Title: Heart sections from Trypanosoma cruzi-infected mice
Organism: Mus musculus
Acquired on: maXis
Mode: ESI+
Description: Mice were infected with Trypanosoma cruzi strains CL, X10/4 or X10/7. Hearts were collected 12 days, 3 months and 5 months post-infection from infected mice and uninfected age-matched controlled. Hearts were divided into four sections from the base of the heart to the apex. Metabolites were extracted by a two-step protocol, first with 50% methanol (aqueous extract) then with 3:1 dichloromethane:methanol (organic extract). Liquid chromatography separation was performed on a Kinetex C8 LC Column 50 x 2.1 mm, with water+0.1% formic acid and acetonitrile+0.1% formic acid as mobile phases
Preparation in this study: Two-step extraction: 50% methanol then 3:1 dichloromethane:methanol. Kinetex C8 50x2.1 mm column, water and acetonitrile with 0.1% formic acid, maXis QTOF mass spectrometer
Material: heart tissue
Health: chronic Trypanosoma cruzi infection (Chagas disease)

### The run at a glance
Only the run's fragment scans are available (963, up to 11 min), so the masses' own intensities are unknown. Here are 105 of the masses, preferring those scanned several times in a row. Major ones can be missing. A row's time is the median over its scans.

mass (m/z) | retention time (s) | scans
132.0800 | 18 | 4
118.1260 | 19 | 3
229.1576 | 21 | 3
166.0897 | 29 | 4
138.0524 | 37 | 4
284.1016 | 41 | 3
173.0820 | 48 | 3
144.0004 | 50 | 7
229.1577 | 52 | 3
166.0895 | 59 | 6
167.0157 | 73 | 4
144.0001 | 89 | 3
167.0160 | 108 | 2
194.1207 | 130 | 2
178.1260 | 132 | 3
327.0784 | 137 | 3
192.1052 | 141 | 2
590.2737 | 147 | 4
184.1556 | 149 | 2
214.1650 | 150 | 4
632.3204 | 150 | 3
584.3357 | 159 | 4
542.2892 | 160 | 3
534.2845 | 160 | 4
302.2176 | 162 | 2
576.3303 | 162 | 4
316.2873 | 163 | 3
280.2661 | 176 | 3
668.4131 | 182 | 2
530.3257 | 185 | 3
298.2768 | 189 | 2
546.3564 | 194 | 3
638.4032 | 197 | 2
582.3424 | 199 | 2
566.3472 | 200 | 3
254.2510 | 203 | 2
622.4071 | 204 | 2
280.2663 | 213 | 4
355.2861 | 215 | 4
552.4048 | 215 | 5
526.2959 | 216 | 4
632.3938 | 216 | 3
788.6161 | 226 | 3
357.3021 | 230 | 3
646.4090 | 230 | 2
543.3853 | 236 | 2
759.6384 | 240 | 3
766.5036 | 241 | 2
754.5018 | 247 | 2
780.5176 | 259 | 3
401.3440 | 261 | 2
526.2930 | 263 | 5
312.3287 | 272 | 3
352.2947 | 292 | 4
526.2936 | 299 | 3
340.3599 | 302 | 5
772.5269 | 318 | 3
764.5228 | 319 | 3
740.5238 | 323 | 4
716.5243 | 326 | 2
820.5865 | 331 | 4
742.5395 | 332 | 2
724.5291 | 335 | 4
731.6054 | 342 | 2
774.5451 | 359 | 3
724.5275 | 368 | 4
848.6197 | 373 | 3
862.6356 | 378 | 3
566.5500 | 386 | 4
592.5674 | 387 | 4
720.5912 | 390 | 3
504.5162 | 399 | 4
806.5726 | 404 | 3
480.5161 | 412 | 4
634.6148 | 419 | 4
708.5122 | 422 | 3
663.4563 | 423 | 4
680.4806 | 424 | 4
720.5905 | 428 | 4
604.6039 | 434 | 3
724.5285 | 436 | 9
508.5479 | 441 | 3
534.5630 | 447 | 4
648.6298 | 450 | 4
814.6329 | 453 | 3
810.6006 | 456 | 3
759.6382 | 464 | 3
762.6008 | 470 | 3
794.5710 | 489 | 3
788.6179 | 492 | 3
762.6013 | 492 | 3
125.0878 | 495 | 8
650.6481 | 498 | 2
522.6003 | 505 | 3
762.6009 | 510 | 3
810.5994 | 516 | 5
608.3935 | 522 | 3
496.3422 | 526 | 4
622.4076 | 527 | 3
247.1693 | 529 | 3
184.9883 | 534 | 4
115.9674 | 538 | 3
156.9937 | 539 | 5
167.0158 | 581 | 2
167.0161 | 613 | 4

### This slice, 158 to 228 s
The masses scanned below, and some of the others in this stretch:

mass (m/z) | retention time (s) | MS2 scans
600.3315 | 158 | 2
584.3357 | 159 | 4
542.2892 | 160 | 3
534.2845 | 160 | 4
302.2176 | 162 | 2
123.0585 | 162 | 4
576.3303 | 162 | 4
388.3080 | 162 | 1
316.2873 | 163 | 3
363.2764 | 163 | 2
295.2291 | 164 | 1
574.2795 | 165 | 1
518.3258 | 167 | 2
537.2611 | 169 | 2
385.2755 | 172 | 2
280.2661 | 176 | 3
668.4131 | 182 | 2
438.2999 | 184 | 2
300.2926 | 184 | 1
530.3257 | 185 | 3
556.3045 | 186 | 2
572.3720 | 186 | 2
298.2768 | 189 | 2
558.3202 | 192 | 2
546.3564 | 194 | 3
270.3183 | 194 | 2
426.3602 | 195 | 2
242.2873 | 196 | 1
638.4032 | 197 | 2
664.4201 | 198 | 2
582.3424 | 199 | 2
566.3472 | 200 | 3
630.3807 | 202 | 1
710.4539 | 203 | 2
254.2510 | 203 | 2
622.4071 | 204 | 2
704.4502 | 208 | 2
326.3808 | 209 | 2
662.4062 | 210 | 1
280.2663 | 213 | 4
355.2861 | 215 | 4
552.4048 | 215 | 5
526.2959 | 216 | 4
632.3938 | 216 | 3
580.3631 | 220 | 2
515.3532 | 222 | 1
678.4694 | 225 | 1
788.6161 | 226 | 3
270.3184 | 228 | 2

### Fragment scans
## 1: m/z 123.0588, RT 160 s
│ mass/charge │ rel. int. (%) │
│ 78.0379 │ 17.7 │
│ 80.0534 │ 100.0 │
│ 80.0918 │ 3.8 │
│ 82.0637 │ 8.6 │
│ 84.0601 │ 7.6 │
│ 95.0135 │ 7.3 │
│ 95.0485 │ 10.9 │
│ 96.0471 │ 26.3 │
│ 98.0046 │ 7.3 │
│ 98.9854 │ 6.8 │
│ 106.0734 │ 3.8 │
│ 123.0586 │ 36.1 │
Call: Mass differences fit HCN to 96.0471, HNCO to 80.0534, CH3NO to 78.0379.

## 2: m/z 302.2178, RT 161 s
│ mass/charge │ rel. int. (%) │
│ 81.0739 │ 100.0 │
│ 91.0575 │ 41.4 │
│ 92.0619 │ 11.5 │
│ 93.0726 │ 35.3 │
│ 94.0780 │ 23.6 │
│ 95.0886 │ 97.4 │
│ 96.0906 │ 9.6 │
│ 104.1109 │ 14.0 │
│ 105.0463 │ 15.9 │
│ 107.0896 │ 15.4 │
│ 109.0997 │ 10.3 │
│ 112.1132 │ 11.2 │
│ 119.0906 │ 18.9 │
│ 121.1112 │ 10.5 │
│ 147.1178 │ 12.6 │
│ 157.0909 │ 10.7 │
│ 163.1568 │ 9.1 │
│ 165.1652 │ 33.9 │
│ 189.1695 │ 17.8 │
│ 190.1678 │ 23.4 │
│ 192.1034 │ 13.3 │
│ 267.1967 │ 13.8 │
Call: Unassigned.

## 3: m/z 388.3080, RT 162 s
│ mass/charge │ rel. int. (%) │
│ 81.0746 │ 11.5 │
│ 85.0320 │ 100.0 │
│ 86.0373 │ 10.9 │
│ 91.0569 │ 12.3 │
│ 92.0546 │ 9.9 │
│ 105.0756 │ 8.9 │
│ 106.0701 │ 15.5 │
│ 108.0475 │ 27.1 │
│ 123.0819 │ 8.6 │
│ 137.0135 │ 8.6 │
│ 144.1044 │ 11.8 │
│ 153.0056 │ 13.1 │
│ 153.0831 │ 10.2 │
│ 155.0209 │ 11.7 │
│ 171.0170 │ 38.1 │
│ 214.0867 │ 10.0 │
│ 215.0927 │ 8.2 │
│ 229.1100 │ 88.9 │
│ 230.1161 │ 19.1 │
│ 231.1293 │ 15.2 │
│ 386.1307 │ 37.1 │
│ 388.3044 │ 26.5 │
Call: Best ion formula, uncertain: C21H42NO5+. A better scan would help confirm this. Much of the strong signal is not assigned to this ion.

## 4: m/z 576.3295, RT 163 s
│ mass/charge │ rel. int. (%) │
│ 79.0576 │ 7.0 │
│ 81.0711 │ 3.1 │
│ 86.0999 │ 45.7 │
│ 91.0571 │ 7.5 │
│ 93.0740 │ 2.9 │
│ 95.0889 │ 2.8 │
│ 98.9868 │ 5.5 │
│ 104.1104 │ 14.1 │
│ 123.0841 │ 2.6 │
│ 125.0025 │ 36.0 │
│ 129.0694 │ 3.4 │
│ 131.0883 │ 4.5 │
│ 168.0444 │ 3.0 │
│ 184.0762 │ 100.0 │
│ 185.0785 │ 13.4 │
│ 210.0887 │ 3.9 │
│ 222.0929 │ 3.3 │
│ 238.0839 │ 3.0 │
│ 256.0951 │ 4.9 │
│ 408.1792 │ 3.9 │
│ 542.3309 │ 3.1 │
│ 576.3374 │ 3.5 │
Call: Likely formula C28H50NO9P ([M+H]+, ion C28H51NO9P+). Confidence 0.90. Likely class: Glycerophospholipids.

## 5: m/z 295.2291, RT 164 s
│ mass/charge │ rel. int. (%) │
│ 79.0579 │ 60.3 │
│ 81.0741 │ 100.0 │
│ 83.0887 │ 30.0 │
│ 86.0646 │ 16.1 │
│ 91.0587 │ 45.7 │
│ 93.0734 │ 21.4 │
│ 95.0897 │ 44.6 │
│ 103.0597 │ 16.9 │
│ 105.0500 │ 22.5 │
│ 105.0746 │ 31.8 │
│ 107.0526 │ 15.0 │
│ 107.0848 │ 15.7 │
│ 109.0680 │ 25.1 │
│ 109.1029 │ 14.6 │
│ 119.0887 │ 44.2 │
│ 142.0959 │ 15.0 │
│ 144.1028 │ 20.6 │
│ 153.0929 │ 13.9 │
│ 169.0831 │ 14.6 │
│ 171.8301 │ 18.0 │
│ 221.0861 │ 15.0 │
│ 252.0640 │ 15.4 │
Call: Best ion formula, uncertain: C18H31O3+. Much of the strong signal is not assigned to this ion.

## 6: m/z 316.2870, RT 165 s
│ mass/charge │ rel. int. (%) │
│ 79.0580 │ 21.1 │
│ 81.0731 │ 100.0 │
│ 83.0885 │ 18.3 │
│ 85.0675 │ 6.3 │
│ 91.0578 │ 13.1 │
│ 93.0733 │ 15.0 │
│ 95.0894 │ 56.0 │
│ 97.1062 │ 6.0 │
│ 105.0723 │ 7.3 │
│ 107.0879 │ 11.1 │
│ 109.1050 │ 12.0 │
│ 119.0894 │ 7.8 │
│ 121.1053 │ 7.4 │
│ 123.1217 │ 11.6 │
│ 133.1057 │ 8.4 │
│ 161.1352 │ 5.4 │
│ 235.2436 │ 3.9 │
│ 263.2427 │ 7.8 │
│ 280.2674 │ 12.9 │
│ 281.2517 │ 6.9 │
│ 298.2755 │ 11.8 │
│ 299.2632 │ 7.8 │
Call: Ion formula C18H38NO3+; adduct and structure open. A better scan would help confirm this. Much of the strong signal is not assigned to this ion.

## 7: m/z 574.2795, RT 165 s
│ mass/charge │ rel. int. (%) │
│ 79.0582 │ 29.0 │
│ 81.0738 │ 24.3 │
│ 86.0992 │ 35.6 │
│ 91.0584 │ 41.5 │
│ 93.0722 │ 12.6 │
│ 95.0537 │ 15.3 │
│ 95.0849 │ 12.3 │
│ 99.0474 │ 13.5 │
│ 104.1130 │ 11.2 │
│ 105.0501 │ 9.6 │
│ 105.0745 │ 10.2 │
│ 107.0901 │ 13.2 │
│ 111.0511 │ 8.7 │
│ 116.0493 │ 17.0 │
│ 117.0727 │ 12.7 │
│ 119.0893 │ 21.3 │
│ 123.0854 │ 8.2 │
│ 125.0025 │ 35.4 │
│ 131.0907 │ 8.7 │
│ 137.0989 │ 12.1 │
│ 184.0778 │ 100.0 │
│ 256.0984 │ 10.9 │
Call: Best ion formula, uncertain: C32H39F3NO5+. A better scan would help confirm this. Confidence 0.63.
Possible structures for C32H38F3NO5 [M+H]+ (probability): CCC=CCC=CCC=CCC=CCC=CCC=CCCC(=O)NCC(=O)Oc1cc(C(F)(F)F)ccc1C(=O)O (0.11); not listed (0.89)
Assigned peaks: 93.0722 C4H10FO+; 95.0849 C7H11+; 105.0501 C5H7F2+; 117.0727 C6H10FO+; 137.0989 C6H14FO2+

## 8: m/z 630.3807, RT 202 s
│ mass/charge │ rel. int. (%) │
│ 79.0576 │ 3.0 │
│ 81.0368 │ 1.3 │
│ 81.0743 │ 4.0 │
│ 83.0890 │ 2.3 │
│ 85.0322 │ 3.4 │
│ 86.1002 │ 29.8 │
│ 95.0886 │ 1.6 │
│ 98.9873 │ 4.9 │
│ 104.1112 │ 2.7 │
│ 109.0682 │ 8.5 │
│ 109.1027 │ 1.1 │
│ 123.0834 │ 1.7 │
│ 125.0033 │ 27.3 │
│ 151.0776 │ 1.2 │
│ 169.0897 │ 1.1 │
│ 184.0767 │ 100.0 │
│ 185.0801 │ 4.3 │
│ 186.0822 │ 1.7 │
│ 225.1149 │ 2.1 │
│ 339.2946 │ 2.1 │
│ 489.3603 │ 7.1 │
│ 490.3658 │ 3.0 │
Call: Ion formula C30H58NNaO9P+; adduct and structure open. Confidence 0.93. Likely class: Glycerophospholipids. This ion alone may not settle the call.
Assigned peaks: 489.3603 C28H50NaO5+

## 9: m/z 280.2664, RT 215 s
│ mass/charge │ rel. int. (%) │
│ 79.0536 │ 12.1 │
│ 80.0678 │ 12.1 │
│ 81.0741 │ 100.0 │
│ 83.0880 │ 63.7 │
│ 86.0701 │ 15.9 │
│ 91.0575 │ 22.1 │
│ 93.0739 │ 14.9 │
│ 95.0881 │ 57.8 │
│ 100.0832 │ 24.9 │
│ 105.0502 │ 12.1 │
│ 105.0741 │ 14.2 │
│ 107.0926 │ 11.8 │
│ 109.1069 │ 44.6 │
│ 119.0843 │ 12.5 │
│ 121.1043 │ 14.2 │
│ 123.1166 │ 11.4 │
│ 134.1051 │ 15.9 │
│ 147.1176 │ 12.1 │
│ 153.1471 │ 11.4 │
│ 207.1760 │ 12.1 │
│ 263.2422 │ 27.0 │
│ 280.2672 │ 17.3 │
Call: Ion formula C18H34NO+; adduct and structure open. A better scan would help confirm this. Much of the strong signal is not assigned to this ion.

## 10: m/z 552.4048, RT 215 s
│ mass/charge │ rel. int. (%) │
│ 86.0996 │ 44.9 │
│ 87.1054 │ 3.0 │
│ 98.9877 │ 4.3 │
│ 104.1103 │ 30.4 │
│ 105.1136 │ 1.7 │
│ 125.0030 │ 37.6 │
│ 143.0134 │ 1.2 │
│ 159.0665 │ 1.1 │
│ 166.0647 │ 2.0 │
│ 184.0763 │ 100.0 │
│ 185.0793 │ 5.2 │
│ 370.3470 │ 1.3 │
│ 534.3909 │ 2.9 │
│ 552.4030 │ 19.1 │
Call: Likely formula C28H58NO7P ([M+H]+, ion C28H59NO7P+). Confidence 0.97. Likely class: Glycerophospholipids.

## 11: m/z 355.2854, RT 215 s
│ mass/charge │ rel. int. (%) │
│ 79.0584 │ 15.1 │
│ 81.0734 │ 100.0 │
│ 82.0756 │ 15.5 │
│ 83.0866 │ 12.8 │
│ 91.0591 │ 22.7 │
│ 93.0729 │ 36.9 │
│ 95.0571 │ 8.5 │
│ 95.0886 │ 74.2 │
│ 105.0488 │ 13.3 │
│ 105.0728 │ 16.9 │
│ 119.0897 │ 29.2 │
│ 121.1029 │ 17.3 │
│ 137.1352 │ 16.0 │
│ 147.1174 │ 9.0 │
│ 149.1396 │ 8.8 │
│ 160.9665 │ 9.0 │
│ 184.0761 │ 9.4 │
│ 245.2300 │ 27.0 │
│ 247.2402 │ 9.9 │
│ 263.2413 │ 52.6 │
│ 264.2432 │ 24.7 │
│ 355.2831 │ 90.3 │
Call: Ion formula C21H39O4+; adduct and structure open. Much of the strong signal is not assigned to this ion.

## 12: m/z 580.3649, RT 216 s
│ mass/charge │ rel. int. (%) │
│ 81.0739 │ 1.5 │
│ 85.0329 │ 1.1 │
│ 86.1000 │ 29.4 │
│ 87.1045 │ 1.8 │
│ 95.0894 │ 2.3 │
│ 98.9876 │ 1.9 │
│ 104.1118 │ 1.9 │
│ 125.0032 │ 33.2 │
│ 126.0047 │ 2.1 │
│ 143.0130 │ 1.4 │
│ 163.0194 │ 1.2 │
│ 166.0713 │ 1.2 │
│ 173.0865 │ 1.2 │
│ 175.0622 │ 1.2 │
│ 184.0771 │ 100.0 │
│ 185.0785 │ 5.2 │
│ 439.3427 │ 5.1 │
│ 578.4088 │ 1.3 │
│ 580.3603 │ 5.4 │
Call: Best ion formula, uncertain: C28H55NO9P+. A better scan would help confirm this. Confidence 0.79.
Assigned peaks: 439.3427 C26H47O5+; 580.3603 precursor

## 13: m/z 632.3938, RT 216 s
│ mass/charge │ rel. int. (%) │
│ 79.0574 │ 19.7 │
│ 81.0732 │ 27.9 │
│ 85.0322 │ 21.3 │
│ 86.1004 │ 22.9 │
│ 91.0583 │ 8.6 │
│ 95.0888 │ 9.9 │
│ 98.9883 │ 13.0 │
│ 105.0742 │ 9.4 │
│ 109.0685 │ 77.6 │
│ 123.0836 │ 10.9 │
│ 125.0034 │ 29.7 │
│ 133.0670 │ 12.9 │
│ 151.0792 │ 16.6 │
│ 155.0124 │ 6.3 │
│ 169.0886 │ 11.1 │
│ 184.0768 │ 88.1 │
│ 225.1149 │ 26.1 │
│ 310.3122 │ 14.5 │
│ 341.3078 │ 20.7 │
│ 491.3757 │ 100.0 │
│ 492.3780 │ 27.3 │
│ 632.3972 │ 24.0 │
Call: Best ion formula, uncertain: C32H59NO9P+. Confidence 0.76. Likely class: Glycerophospholipids.
Assigned peaks: 310.3122 C20H40NO+; 491.3757 C30H51O5+; 632.3972 precursor

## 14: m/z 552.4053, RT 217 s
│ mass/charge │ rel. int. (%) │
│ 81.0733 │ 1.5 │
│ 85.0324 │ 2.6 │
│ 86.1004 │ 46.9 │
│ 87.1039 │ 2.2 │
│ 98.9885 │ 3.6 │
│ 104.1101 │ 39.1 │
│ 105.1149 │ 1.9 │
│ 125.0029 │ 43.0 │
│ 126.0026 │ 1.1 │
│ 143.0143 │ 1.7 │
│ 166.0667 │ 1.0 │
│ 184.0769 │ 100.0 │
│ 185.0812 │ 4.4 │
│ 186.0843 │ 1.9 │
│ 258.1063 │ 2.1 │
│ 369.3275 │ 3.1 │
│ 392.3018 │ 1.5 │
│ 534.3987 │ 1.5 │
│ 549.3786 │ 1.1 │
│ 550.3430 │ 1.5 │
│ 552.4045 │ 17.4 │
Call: Likely formula C28H58NO7P ([M+H]+, ion C28H59NO7P+). Confidence 0.96. Likely class: Glycerophospholipids.

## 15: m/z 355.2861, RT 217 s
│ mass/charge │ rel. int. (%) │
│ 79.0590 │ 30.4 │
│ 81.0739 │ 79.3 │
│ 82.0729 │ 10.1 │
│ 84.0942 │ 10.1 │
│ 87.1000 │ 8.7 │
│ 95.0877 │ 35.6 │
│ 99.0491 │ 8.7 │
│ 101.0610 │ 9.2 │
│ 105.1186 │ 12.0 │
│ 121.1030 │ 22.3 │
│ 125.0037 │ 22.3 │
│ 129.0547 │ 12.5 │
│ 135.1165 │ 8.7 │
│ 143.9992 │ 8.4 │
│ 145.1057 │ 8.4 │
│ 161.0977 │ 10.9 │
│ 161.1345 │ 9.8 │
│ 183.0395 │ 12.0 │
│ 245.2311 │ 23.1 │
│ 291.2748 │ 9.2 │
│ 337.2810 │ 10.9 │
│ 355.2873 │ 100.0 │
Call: Best ion formula, uncertain: C21H39O4+. Much of the strong signal is not assigned to this ion.

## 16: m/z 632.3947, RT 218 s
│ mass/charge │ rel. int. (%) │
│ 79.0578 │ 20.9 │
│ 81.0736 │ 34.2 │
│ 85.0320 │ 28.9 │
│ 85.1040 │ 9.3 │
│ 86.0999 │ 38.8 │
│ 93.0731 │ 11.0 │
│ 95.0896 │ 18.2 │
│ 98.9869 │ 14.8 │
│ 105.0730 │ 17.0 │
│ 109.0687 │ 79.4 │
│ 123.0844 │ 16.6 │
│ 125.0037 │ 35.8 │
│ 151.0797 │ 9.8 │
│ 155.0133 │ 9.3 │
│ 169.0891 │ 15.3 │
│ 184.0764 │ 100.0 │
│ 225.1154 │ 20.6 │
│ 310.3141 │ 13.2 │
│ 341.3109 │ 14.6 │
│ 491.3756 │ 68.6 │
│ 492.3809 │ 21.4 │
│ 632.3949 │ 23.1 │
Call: Ion formula C32H59NO9P+; adduct and structure open. A better scan would help confirm this.

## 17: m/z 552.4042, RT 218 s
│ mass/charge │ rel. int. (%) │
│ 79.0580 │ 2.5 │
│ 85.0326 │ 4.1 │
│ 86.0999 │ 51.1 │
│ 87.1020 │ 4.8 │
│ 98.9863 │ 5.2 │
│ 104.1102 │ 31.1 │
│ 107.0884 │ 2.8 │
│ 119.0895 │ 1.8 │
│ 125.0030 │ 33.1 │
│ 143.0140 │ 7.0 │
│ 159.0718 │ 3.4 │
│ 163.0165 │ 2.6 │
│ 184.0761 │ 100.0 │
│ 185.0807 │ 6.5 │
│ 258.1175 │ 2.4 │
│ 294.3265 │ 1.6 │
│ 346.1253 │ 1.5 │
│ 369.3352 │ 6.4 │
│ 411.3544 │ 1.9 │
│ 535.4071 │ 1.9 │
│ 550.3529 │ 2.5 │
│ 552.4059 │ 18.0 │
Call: Likely formula C28H58NO7P ([M+H]+, ion C28H59NO7P+). Confidence 0.93. Likely class: Glycerophospholipids.
Assigned peaks: 369.3352 C23H45O3+; 552.4059 precursor

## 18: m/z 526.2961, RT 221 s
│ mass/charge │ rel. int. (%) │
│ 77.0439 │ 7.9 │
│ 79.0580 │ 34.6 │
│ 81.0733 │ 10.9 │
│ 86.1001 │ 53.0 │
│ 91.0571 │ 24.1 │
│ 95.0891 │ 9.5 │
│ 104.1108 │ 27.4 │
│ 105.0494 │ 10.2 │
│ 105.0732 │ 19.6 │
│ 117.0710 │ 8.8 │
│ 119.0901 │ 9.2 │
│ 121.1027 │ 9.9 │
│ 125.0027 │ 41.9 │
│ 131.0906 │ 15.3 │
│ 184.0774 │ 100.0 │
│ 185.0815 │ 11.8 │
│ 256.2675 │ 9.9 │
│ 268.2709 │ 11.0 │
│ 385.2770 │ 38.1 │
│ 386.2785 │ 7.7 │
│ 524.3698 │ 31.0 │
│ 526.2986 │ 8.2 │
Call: Best ion formula, uncertain: C27H45NO7P+. A better scan would help confirm this. Much of the strong signal is not assigned to this ion.

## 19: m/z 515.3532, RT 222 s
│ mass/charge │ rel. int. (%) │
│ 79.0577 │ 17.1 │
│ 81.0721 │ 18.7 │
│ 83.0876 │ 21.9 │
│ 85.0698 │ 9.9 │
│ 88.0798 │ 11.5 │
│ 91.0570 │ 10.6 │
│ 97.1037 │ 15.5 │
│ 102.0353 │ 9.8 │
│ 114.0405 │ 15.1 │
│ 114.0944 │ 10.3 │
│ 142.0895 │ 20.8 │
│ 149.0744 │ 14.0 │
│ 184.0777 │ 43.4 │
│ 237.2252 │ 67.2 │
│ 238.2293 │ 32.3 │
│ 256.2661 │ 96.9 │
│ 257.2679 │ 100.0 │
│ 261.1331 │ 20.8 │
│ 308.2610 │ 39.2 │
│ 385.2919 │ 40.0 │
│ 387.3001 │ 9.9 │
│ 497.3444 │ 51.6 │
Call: Mass differences fit H2O to 497.3444.

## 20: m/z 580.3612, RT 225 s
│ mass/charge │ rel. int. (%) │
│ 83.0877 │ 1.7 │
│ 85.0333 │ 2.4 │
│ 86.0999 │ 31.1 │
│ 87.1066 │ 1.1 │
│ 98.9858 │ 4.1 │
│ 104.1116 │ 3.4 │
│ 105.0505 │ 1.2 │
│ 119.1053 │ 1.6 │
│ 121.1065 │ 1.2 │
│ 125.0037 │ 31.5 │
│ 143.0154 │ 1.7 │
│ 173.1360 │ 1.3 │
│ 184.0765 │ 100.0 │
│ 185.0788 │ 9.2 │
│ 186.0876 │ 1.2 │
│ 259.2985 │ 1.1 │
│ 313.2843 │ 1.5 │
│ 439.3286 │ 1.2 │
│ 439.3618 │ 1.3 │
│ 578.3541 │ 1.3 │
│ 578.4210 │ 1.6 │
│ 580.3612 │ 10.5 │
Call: Likely formula C28H54NO9P ([M+H]+, ion C28H55NO9P+). Confidence 0.79. Likely class: Glycerophospholipids. A better scan would help confirm this.
Assigned peaks: 98.9858 H4O4P+

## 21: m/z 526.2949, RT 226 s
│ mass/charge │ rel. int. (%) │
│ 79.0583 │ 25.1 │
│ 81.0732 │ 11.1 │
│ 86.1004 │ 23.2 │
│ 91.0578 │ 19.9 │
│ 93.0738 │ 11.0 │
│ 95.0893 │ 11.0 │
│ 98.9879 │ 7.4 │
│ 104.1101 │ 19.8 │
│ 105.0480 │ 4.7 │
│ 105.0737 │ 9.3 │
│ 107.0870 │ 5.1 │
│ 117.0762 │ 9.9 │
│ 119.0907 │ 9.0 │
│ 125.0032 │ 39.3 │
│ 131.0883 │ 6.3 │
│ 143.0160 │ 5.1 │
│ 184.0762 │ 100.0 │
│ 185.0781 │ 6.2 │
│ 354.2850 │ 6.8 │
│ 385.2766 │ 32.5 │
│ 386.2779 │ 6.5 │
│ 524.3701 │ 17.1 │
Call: Ion formula C27H45NO7P+; adduct and structure open. Confidence 0.95. Likely class: Glycerophospholipids. A better scan would help confirm this.
Assigned peaks: 107.0870 C8H11+; 385.2766 C25H37O3+

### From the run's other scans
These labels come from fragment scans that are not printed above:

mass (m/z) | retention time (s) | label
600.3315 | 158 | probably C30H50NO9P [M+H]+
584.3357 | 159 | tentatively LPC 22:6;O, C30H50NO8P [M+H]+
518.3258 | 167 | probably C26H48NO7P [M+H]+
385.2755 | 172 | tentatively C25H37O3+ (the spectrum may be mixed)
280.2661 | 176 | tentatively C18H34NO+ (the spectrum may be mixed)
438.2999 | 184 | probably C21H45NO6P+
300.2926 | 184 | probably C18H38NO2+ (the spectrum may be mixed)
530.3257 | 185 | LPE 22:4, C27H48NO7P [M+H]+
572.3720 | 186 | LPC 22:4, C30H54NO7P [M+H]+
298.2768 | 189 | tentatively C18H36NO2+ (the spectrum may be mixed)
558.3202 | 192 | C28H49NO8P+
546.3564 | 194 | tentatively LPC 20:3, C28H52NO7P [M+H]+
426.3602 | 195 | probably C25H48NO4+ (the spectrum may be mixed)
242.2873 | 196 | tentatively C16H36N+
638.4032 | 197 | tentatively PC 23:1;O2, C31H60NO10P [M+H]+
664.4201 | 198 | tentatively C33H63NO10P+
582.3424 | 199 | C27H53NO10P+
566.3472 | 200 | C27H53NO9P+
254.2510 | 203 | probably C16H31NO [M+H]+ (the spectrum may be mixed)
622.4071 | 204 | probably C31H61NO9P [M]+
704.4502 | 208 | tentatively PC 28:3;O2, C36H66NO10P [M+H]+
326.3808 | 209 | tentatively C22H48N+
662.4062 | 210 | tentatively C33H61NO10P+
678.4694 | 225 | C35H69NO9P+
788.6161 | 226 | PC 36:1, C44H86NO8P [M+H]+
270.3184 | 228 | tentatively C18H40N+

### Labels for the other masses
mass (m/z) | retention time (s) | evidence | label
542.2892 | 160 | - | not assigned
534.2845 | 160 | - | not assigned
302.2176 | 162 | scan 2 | not assigned
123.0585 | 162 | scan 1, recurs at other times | not assigned (perhaps background, or a peak's tail)
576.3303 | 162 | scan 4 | probably C28H50NO9P [M+H]+
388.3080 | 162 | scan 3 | tentatively C21H42NO5+ (the spectrum may be mixed)
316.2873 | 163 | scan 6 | probably C18H38NO3+ (the spectrum may be mixed)
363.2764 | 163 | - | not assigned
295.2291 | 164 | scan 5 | tentatively C18H31O3+ (the spectrum may be mixed)
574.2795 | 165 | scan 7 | tentatively C32H39F3NO5+
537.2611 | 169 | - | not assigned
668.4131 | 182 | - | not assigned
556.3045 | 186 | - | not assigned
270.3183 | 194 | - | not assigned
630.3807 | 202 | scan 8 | probably C30H58NNaO9P+
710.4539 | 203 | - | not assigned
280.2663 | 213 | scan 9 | probably C18H34NO+ (the spectrum may be mixed)
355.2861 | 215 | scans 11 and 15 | probably C21H39O4+ (the spectrum may be mixed)
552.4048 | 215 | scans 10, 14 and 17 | probably C28H58NO7P [M+H]+
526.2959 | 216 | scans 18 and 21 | tentatively C27H45NO7P+ (the spectrum may be mixed)
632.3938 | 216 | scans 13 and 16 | tentatively C32H59NO9P+
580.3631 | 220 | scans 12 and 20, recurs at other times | probably C28H54NO9P [M+H]+ (perhaps background, or a peak's tail)
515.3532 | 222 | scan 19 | not assigned